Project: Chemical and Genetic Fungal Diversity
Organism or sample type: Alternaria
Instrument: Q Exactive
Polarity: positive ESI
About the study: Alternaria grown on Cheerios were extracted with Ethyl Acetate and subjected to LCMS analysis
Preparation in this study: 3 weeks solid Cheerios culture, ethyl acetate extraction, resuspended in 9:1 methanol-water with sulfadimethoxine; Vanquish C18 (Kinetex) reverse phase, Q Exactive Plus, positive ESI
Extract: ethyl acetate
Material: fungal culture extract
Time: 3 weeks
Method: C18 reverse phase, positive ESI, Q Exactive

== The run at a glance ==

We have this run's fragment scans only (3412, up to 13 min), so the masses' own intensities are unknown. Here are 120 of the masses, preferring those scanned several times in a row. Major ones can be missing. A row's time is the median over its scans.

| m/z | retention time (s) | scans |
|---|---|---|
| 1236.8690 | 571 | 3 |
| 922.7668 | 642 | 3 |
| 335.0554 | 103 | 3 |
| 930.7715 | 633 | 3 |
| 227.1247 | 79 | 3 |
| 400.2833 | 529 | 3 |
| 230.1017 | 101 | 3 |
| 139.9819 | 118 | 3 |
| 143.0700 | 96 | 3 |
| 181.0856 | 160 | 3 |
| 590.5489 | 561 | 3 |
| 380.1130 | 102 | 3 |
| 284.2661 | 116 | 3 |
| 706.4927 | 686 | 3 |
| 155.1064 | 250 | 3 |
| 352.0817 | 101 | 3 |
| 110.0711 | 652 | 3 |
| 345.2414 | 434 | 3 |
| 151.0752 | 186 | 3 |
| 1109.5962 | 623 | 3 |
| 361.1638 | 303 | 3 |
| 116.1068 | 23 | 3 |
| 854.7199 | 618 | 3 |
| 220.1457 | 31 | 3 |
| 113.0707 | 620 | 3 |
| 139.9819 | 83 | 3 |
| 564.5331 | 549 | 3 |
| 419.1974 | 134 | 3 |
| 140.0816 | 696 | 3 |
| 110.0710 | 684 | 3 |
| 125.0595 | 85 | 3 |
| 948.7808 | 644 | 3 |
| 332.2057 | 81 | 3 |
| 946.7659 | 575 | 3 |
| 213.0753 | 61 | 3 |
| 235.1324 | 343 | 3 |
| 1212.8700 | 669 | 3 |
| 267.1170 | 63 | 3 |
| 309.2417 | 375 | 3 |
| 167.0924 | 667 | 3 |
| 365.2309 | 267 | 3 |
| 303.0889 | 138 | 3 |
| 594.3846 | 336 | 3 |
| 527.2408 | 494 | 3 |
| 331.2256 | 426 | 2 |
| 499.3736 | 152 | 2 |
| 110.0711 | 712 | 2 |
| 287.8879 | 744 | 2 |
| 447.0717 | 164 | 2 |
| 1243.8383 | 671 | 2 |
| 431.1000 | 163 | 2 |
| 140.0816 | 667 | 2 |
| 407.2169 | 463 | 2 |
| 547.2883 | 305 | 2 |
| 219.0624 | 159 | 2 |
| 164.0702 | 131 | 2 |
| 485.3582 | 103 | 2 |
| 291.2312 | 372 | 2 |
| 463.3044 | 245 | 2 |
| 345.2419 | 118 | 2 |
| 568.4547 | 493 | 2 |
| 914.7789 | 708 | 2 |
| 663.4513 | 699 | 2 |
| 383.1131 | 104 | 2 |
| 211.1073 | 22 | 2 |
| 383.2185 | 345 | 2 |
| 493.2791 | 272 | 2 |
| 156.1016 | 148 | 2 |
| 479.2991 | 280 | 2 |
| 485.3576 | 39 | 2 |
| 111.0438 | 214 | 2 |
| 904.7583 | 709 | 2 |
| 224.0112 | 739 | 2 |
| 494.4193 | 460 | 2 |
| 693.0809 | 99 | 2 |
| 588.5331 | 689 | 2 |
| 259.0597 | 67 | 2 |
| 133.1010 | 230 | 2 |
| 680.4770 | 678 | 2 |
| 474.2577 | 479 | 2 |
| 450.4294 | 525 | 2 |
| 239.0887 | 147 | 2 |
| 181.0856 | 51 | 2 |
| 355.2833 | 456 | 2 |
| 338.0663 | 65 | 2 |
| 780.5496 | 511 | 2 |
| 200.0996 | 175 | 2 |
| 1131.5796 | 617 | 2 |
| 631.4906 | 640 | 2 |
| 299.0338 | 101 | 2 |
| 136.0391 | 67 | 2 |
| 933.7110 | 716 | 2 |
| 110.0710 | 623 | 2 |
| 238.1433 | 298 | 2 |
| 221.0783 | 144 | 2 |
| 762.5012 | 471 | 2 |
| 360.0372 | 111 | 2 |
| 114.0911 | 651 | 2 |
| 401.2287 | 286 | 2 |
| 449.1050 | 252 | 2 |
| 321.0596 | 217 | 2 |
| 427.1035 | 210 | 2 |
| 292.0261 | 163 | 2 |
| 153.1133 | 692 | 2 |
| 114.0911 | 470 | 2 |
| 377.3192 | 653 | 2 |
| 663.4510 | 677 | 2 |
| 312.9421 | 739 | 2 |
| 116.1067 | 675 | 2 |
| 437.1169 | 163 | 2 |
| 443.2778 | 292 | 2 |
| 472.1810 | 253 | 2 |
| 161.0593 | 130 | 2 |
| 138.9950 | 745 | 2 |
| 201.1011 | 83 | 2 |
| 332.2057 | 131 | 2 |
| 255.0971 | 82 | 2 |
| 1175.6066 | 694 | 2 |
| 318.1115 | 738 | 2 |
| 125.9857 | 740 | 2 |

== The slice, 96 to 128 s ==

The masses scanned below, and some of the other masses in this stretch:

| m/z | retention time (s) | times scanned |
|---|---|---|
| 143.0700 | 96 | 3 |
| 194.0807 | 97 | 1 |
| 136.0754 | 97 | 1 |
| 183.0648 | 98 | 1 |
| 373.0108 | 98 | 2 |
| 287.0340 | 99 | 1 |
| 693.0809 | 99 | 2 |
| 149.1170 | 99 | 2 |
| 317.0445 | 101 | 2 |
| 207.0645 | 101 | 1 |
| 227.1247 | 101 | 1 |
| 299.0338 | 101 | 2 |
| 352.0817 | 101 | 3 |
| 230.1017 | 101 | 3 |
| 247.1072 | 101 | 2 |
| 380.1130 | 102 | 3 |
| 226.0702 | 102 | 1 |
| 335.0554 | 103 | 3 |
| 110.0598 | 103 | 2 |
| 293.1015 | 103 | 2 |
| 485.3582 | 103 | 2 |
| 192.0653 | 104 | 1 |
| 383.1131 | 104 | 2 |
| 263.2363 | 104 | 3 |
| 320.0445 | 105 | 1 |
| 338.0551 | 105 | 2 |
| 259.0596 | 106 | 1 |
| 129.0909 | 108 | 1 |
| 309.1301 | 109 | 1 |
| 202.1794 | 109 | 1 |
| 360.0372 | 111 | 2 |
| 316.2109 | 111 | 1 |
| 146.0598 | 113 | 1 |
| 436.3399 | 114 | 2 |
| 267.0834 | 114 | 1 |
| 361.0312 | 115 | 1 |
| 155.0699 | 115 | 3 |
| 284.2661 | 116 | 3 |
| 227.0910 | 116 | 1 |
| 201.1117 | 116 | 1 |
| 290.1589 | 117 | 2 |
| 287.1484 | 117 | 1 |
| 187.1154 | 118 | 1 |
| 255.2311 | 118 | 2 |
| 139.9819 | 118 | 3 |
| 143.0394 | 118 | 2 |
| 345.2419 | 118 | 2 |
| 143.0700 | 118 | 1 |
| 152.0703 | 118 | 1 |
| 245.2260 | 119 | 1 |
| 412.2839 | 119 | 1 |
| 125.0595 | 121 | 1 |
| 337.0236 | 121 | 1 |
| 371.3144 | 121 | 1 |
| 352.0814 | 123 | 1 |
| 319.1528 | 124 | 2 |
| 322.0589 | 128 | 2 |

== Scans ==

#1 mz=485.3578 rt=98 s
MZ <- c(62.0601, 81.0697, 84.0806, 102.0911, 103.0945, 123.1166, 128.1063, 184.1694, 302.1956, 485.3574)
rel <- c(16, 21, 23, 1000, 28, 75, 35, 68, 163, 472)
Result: [M+H]+ of C26H48N2O6, probably CC1(C)CC(OC(=O)CCC(=O)OC2CC(C)(C)N(CCO)C(C)(C)C2)CC(C)(C)N1CCO. Estimated probability 0.72.
Ranked candidates for C26H48N2O6 [M+H]+:
- CC1(C)CC(OC(=O)CCC(=O)OC2CC(C)(C)N(CCO)C(C)(C)C2)CC(C)(C)N1CCO 72%
- CCON1C(C)(C)CC(OC(=O)CCC(=O)OC2CC(C)(C)N(OCC)C(C)(C)C2)CC1(C)C 4%
- something else 24%
Fragment ions:
- 485.3574 C26H49N2O6+ precursor
- 302.1956 C15H28NO5+ (piece *OC(=O)CCC(=O)OC1CC(C)(C)N(CCO)C(C)(C)C1)
- 184.1694 C11H22NO+ (piece *C1CC(C)(C)N(CCO)C(C)(C)C1)
- 123.1166 C9H15+
- 102.0911 C5H12NO+

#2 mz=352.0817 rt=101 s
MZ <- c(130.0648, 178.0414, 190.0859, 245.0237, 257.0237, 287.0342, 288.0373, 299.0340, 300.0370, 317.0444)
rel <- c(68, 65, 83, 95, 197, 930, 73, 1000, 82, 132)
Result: [M+NH4]+ of C13H16Cl2N2O4; best candidate, uncertain: CC(=O)Nc1ccc(C(O)C(CO)NC(=O)C(Cl)Cl)cc1. Estimated probability 0.67. Likely class: Benzene and substituted derivatives.
Ranked candidates for C13H16Cl2N2O4 [M+NH4]+:
- CC(=O)Nc1ccc(C(O)C(CO)NC(=O)C(Cl)Cl)cc1 67%
- CC(=O)Nc1cccc(C(O)C(CO)NC(=O)C(Cl)Cl)c1 (in silico) 3%
- something else 30%
Fragment ions:
- 317.0444 C13H15Cl2N2O3+ (loss of H2O + NH3)
- 299.0340 C13H13Cl2N2O2+ (loss of 2 H2O + NH3)
- 287.0342 C12H13Cl2N2O2+
- 257.0237 C11H11Cl2N2O+
- 245.0237 C10H11Cl2N2O+
- 190.0859 C11H12NO2+
- 178.0414 C10H9ClN+
- 130.0648 C9H8N+

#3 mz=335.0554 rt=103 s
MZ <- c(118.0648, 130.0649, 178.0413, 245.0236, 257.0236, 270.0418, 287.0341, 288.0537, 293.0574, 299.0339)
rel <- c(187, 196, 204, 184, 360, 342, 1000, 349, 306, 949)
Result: Elutes with scan 2, and together they fit one molecule, C13H16Cl2N2O4, as [M+NH4]+ there and [M+H]+ here. The ion is then C13H17Cl2N2O4+.
Ranked candidates for C13H16Cl2N2O4 [M+H]+:
- CC(=O)Nc1ccc(C(O)C(CO)NC(=O)C(Cl)Cl)cc1 50%
- something else 50%
Fragment ions:
- 299.0339 C13H13Cl2N2O2+ (loss of 2 H2O)
- 293.0574 C12H17Cl2NO3+•
- 287.0341 C12H13Cl2N2O2+ (loss of CH4O2)
- 257.0236 C11H11Cl2N2O+ (loss of C2H6O3)
- 245.0236 C10H11Cl2N2O+ (loss of C3H6O3)
- 178.0413 C10H9ClN+
- 130.0649 C9H8N+
- 118.0648 C8H8N+

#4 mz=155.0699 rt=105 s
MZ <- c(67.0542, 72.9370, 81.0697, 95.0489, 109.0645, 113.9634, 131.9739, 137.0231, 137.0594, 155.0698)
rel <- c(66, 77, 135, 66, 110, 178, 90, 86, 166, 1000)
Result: C8H11O3+; most likely C8H10O3 as [M+H]+. No structure assigned. Estimated probability 0.76.
Fragment ions:
- 155.0698 C8H11O3+ precursor
- 137.0594 C8H9O2+ (loss of H2O)
- 109.0645 C7H9O+ (loss of CH2O2)
- 95.0489 C6H7O+ (loss of C2H4O2)
- 81.0697 C6H9+ (loss of C2H2O3)
- 67.0542 C5H7+ (loss of C3H4O3)

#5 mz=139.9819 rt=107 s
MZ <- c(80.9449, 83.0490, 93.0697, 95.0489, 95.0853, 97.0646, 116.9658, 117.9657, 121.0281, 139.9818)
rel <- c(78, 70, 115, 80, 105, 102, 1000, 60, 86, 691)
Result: No formula scored well. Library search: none.

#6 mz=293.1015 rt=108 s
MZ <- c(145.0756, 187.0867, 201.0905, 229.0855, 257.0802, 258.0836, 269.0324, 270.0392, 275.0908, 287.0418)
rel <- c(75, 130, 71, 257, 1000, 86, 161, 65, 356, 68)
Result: [M+H]+ of C15H16O6, probably Altenuene, COc1cc(O)c2c(c1)C1=CC(O)C(O)CC1(C)OC2=O. Estimated probability 0.89.
Ranked candidates for C15H16O6 [M+H]+:
- Altenuene, COc1cc(O)c2c(c1)C1=CC(O)C(O)CC1(C)OC2=O 89%
- something else 11%
Fragment ions:
- 275.0908 C15H15O5+ (loss of H2O)
- 257.0802 C15H13O4+ (loss of 2 H2O)
- 229.0855 C14H13O3+ (loss of CH2O2 + H2O)
- 201.0905 C13H13O2+ (loss of C2H4O4)

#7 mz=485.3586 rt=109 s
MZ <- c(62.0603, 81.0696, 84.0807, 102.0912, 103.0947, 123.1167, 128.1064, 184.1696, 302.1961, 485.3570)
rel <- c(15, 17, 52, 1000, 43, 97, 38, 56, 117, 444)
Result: [M+H]+ of C26H48N2O6, probably CC1(C)CC(OC(=O)CCC(=O)OC2CC(C)(C)N(CCO)C(C)(C)C2)CC(C)(C)N1CCO. Estimated probability 0.72.
Ranked candidates for C26H48N2O6 [M+H]+:
- CC1(C)CC(OC(=O)CCC(=O)OC2CC(C)(C)N(CCO)C(C)(C)C2)CC(C)(C)N1CCO 72%
- CCON1C(C)(C)CC(OC(=O)CCC(=O)OC2CC(C)(C)N(OCC)C(C)(C)C2)CC1(C)C 4%
- something else 24%
Fragment ions:
- 485.3570 C26H49N2O6+ precursor
- 302.1961 C15H28NO5+ (piece *OC(=O)CCC(=O)OC1CC(C)(C)N(CCO)C(C)(C)C1)
- 184.1696 C11H22NO+ (piece *C1CC(C)(C)N(CCO)C(C)(C)C1)
- 123.1167 C9H15+
- 102.0912 C5H12NO+
- 84.0807 C5H10N+ tetrahydropyridinium (piperidine type)

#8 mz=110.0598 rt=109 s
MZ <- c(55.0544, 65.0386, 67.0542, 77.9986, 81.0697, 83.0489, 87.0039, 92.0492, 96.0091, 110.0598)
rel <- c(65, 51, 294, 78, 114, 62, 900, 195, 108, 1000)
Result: C6H8NO+; most likely C6H7NO as [M+H]+. No structure assigned.

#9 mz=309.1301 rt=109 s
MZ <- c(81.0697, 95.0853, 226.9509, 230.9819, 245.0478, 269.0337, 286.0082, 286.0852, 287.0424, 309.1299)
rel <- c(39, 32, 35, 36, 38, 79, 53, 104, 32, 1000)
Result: Ion formula C14H22NaO6+; adduct and structure open. A better scan would help confirm this.

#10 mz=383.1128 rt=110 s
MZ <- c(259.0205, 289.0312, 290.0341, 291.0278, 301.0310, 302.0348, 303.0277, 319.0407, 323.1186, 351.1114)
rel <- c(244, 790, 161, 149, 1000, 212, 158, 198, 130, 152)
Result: No formula scored well. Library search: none.

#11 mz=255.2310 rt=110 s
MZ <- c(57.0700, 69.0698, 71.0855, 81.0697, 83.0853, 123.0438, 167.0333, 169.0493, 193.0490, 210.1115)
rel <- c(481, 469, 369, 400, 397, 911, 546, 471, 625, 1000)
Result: Ion formula C16H31O2+; adduct and structure open.

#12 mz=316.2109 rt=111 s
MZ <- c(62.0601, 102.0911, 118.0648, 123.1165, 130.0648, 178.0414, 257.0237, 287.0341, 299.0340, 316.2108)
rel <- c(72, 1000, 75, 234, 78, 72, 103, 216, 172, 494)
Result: [M+H]+ of C16H29NO5; a weak lead is COC(=O)CCC(=O)OCCN1C(C)(C)CC(O)CC1(C)C or something close to it. Estimated probability 0.51.
Ranked candidates for C16H29NO5 [M+H]+:
- COC(=O)CCC(=O)OCCN1C(C)(C)CC(O)CC1(C)C 12%
- C=C(CC(=O)OC)OOCCN1C(C)(C)CC(O)CC1(C)C 3%
- something else 85%
Fragment ions:
- 316.2108 C16H30NO5+ precursor
- 130.0648 C9H8N+
- 123.1165 C9H15+
- 118.0648 C8H8N+
- 102.0911 C5H12NO+
- 62.0601 C2H8NO+

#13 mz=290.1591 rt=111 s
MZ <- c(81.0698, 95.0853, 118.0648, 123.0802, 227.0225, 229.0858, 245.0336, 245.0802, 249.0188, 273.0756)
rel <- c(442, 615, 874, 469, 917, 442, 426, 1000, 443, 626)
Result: Ion formula C13H24NO6+; adduct and structure open. A better scan would help confirm this. Some main peaks are unassigned, so the spectrum may be mixed.

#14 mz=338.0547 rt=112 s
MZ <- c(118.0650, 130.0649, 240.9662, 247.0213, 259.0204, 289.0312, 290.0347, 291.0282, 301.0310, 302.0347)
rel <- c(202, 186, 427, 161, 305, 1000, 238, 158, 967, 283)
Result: Likely inorganic or metal-containing ion. A better scan would help confirm this. Estimated probability 0.78.

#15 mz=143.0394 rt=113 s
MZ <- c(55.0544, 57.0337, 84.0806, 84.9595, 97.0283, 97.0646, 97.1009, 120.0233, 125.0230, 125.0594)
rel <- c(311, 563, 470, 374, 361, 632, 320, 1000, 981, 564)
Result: Small ions: 97.0646 C6H9O+. No formula scored well. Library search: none.

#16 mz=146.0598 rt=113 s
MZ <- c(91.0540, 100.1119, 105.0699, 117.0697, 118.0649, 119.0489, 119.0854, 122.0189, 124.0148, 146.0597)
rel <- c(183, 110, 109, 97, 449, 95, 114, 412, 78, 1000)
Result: Ion formula probably C9H8NO+.

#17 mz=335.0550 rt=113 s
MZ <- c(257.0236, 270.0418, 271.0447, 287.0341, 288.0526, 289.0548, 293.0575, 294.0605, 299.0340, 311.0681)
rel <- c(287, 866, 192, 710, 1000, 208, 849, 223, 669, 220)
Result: This mass peaks at the same time as that of scan 2, and together they fit one molecule, C13H16Cl2N2O4, as [M+NH4]+ there and [M+H]+ here. The ion is then C13H17Cl2N2O4+.
Ranked candidates for C13H16Cl2N2O4 [M+H]+:
- CC(=O)Nc1ccc(C(O)C(CO)NC(=O)C(Cl)Cl)cc1 50%
- something else 50%
Fragment ions:
- 299.0340 C13H13Cl2N2O2+ (loss of 2 H2O)
- 293.0575 C12H17Cl2NO3+•
- 287.0341 C12H13Cl2N2O2+ (loss of CH4O2)
- 257.0236 C11H11Cl2N2O+ (loss of C2H6O3)

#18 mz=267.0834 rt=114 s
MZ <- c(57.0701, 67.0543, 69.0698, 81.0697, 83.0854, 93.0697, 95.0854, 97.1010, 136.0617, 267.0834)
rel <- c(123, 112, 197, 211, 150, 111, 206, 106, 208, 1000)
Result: Ion formula probably C11H16NaO6+. This ion alone may not settle the call. Estimated probability 0.59.
Fragment ions:
- 267.0834 C11H16NaO6+ precursor
- 97.1010 C7H13+
- 95.0854 C7H11+
- 93.0697 C7H9+
- 83.0854 C6H11+
- 81.0697 C6H9+
- 69.0698 C5H9+
- 67.0543 C5H7+
- 57.0701 C4H9+

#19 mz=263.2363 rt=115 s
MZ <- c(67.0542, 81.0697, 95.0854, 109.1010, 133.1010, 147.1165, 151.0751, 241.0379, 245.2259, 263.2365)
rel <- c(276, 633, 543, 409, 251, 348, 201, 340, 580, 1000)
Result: Ion formula C18H31O+; adduct and structure open. Estimated probability 1.00.
Fragment ions:
- 263.2365 C18H31O+ precursor
- 245.2259 C18H29+ (loss of H2O)
- 147.1165 C11H15+
- 133.1010 C10H13+
- 109.1010 C8H13+
- 95.0854 C7H11+
- 81.0697 C6H9+
- 67.0542 C5H7+

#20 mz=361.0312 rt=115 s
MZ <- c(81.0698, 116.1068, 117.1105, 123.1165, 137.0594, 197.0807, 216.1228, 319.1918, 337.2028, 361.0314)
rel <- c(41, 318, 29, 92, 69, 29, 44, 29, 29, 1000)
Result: Small ions: 137.0594 C8H9O2+, 123.1165 C9H15+, 116.1068 C6H14NO+, 81.0698 C6H9+. No formula scored well. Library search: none.

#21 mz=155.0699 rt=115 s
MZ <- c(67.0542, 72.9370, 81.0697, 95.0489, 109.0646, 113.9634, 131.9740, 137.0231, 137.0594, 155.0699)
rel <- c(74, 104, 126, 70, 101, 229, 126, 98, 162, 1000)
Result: C8H11O3+; most likely C8H10O3 as [M+H]+. No structure assigned. Estimated probability 0.76.
Fragment ions:
- 155.0699 C8H11O3+ precursor
- 137.0594 C8H9O2+ (loss of H2O)
- 109.0646 C7H9O+ (loss of CH2O2)
- 95.0489 C6H7O+ (loss of C2H4O2)
- 81.0697 C6H9+ (loss of C2H2O3)
- 67.0542 C5H7+ (loss of C3H4O3)

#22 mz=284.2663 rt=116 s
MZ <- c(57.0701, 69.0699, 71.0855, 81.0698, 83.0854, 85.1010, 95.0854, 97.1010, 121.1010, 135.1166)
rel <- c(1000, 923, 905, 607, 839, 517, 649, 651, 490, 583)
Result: Ion formula probably C18H35O2+. What was isolated is the M+1 isotope of that ion. Estimated probability 0.57.

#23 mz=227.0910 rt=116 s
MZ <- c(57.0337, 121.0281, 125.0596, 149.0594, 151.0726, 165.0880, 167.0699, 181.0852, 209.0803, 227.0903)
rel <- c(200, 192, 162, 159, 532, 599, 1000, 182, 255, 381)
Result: C11H15O5+; most likely C11H14O5 as [M+H]+. No structure assigned. A better scan would help confirm this. Estimated probability 0.86.
Fragment ions:
- 227.0903 C11H15O5+ precursor
- 209.0803 C11H13O4+ (loss of H2O)
- 181.0852 C10H13O3+ (loss of CH2O2)
- 167.0699 C9H11O3+ (loss of C2H4O2)
- 149.0594 C9H9O2+ (loss of C2H6O3)
- 125.0596 C7H9O2+
- 121.0281 C7H5O2+
- 57.0337 C3H5O+

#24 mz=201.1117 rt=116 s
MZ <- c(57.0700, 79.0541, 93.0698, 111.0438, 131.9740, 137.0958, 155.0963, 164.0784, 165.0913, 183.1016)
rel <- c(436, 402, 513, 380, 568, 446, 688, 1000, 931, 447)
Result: C10H17O4+; most likely C10H16O4 as [M+H]+. No structure assigned.

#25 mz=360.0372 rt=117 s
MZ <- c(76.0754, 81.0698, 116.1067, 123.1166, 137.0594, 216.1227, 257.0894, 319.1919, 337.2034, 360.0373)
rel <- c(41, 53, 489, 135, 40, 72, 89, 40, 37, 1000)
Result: Small ions: 137.0594 C8H9O2+, 123.1166 C9H15+, 116.1067 C6H14NO+, 81.0698 C6H9+, 76.0754 C3H10NO+. Formula candidates: C13H14NO9S+, score 0.33. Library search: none.

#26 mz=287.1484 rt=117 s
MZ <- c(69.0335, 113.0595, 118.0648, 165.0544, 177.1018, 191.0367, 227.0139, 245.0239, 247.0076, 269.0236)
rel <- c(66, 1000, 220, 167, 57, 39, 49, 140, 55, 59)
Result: [M+H]+ of C14H22O6; best candidate, uncertain: C=C(C)C(=O)OCCOCCOCCOC(=O)C(=C)C. Estimated probability 0.61.
Ranked candidates for C14H22O6 [M+H]+:
- C=C(C)C(=O)OCCOCCOCCOC(=O)C(=C)C 61%
- something else 39%
Fragment ions:
- 113.0595 C6H9O2+
- 69.0335 C4H5O+

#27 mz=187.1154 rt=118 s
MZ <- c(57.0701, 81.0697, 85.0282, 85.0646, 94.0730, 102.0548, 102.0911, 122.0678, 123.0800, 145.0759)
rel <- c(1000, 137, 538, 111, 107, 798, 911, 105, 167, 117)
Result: Ion formula C9H16NO3+; adduct and structure open. What was isolated is the M+1 isotope of that ion. Estimated probability 0.97.

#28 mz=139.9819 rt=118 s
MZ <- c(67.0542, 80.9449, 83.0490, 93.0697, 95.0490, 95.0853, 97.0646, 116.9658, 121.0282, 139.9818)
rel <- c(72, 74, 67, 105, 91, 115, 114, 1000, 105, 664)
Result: No formula scored well. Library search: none.

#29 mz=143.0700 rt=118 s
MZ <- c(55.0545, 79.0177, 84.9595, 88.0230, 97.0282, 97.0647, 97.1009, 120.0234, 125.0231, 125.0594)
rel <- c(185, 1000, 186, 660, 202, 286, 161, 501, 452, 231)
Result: Precursor loses H2O to 125.0594, CH2O2 to 97.0647, C2H6O to 97.0282. Small ions: 125.0594 C7H9O2+, 97.0647 C6H9O+, 97.0282 C5H5O2+, 55.0545 C4H7+. No formula scored well. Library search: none.

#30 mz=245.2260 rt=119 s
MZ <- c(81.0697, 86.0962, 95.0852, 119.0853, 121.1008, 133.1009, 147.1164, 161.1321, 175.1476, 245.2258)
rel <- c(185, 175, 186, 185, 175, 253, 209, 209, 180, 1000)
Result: Small ions: 161.1321 C12H17+, 147.1164 C11H15+, 133.1009 C10H13+, 119.0853 C9H11+, 95.0852 C7H11+, 81.0697 C6H9+. No formula scored well. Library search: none.

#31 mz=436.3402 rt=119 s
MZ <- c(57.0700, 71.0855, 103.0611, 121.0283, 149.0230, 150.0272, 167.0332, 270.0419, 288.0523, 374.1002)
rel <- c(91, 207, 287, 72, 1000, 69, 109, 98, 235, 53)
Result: Ion formula C26H46NO4+; adduct and structure open. A better scan would help confirm this. Estimated probability 0.95.
Ranked candidates for C26H42O4 [M+NH4]+:
- Dinonyl phthalate, CCCCCCCCCOC(=O)c1ccccc1C(=O)OCCCCCCCCC 16%
- 2-octadecoxycarbonylbenzoic acid, CCCCCCCCCCCCCCCCCCOC(=O)c1ccccc1C(=O)O 7%
- Octyl decyl phthalate, CCCCCCCCCCOC(=O)c1ccccc1C(=O)OCCCCCCCC 7%
- 1-O-heptyl 2-O-undecyl benzene-1,2-dicarboxylate, CCCCCCCCCCCOC(=O)c1ccccc1C(=O)OCCCCCCC 4%
- 2-O-heptan-4-yl 1-O-undecyl benzene-1,2-dicarboxylate, CCCCCCCCCCCOC(=O)c1ccccc1C(=O)OC(CCC)CCC 3%
- something else 63%
Fragment ions:
- 167.0332 C8H7O4+
- 149.0230 C8H5O3+
- 121.0283 C7H5O2+
- 71.0855 C5H11+
- 57.0700 C4H9+

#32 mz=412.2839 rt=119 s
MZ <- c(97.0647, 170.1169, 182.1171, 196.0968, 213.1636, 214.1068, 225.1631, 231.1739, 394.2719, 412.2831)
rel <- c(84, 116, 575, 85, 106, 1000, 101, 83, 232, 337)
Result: Ion formula C26H38NO3+; adduct and structure open. Estimated probability 0.99.
Fragment ions:
- 412.2831 C26H38NO3+ precursor
- 394.2719 C26H36NO2+ (loss of H2O)
- 231.1739 C16H23O+
- 225.1631 C17H21+
- 213.1636 C16H21+
- 196.0968 C10H14NO3+
- 182.1171 C10H16NO2+
- 170.1169 C9H16NO2+
- 97.0647 C6H9O+

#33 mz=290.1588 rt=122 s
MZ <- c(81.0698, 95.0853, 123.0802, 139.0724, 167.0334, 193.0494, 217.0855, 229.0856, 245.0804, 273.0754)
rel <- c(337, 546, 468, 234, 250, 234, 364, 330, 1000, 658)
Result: Ion formula C13H24NO6+; adduct and structure open. A better scan would help confirm this. Some main peaks are unassigned, so the spectrum may be mixed.

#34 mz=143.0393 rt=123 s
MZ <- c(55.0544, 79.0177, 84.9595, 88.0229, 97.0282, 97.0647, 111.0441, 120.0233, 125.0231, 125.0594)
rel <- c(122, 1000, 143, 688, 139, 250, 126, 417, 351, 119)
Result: Small ions: 97.0647 C6H9O+. No formula scored well. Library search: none.

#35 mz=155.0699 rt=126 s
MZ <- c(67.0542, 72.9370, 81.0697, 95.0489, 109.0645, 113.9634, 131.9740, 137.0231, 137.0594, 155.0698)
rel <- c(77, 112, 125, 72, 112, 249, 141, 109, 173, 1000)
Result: C8H11O3+; most likely C8H10O3 as [M+H]+. No structure assigned. Estimated probability 0.76.
Fragment ions:
- 155.0698 C8H11O3+ precursor
- 137.0594 C8H9O2+ (loss of H2O)
- 109.0645 C7H9O+ (loss of CH2O2)
- 95.0489 C6H7O+ (loss of C2H4O2)
- 81.0697 C6H9+ (loss of C2H2O3)
- 67.0542 C5H7+ (loss of C3H4O3)

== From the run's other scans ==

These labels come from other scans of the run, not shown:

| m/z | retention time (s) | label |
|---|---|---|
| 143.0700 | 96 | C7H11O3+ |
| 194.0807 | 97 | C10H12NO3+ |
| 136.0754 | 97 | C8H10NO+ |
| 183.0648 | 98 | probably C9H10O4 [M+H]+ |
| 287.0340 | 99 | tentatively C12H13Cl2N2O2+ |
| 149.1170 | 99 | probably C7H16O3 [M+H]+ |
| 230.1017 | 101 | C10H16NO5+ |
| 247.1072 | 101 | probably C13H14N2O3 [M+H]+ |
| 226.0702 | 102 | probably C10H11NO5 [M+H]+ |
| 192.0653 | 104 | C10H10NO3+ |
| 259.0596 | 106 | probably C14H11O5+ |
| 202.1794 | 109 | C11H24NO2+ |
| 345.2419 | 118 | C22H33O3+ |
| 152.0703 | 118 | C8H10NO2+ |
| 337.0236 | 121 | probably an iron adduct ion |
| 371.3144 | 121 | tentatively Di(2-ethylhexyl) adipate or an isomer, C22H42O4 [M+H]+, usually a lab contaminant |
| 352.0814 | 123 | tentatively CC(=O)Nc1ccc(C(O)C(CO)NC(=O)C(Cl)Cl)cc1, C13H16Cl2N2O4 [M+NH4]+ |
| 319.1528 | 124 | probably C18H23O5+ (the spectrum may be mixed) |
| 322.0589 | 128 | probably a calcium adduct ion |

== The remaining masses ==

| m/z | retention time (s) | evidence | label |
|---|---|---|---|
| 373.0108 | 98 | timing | probably [M+K]+ of the molecule that gives 352.0817 (tentatively CC(=O)Nc1ccc(C(O)C(CO)NC(=O)C(Cl)Cl)cc1) |
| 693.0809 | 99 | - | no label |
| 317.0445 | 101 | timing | probably [M+H-H2O]+ of the molecule that gives 352.0817 (tentatively CC(=O)Nc1ccc(C(O)C(CO)NC(=O)C(Cl)Cl)cc1) |
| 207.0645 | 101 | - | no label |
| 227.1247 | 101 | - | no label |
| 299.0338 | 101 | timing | probably [M+H-2H2O]+ of the molecule that gives 352.0817 (tentatively CC(=O)Nc1ccc(C(O)C(CO)NC(=O)C(Cl)Cl)cc1) |
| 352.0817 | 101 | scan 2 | tentatively CC(=O)Nc1ccc(C(O)C(CO)NC(=O)C(Cl)Cl)cc1, C13H16Cl2N2O4 [M+NH4]+ |
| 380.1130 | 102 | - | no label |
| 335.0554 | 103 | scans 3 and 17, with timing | probably [M+H]+ of the molecule that gives 352.0817 (tentatively CC(=O)Nc1ccc(C(O)C(CO)NC(=O)C(Cl)Cl)cc1) |
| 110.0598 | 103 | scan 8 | probably C6H7NO [M+H]+ |
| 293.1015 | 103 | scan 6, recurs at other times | likely Altenuene, C15H16O6 [M+H]+ (perhaps background, or a peak's tail) |
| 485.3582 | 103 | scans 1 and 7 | likely CC1(C)CC(OC(=O)CCC(=O)OC2CC(C)(C)N(CCO)C(C)(C)C2)CC(C)(C)N1CCO, C26H48N2O6 [M+H]+, usually a lab contaminant |
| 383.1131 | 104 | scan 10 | no label |
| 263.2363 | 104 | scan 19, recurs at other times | C18H31O+ (perhaps background, or a peak's tail) |
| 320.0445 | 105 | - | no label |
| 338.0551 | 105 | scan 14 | probably an inorganic or metal-containing ion |
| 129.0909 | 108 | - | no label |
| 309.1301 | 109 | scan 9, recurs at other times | probably C14H22NaO6+ (perhaps background, or a peak's tail) |
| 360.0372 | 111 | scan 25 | no label |
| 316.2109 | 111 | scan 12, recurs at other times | tentatively COC(=O)CCC(=O)OCCN1C(C)(C)CC(O)CC1(C)C or an isomer, C16H29NO5 [M+H]+, usually a lab contaminant (perhaps background, or a peak's tail) |
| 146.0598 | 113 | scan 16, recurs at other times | tentatively C9H8NO+ (perhaps background, or a peak's tail) |
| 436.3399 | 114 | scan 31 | probably C26H46NO4+ |
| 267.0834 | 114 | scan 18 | tentatively C11H16NaO6+ |
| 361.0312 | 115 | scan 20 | no label |
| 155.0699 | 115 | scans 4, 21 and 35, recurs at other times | probably C8H10O3 [M+H]+ (perhaps background, or a peak's tail) |
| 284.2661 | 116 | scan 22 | perhaps an isotope peak of C18H35O2+ |
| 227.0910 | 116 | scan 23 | probably C11H14O5 [M+H]+ |
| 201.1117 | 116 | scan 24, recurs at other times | probably C10H16O4 [M+H]+ (perhaps background, or a peak's tail) |
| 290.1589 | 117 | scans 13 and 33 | probably C13H24NO6+ (the spectrum may be mixed) |
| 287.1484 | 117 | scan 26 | tentatively C=C(C)C(=O)OCCOCCOCCOC(=O)C(=C)C, C14H22O6 [M+H]+, usually a lab contaminant |
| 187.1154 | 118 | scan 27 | perhaps an isotope peak of C9H16NO3+ |
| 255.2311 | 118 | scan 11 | probably C16H31O2+ |
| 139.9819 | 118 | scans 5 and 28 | no label |
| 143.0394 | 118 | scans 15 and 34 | no label |
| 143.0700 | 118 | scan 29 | no label |
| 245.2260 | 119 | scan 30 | no label |
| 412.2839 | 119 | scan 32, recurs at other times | C26H38NO3+ (perhaps background, or a peak's tail) |
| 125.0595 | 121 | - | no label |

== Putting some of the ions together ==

- At 101 s, 5 masses probably come from one molecule, tentatively CC(=O)Nc1ccc(C(O)C(CO)NC(=O)C(Cl)Cl)cc1 (C13H16Cl2N2O4): 352.0817 [M+NH4]+, 335.0554 [M+H]+, 373.0108 [M+K]+, 317.0445 [M+H-H2O]+ and 299.0338 [M+H-2H2O]+.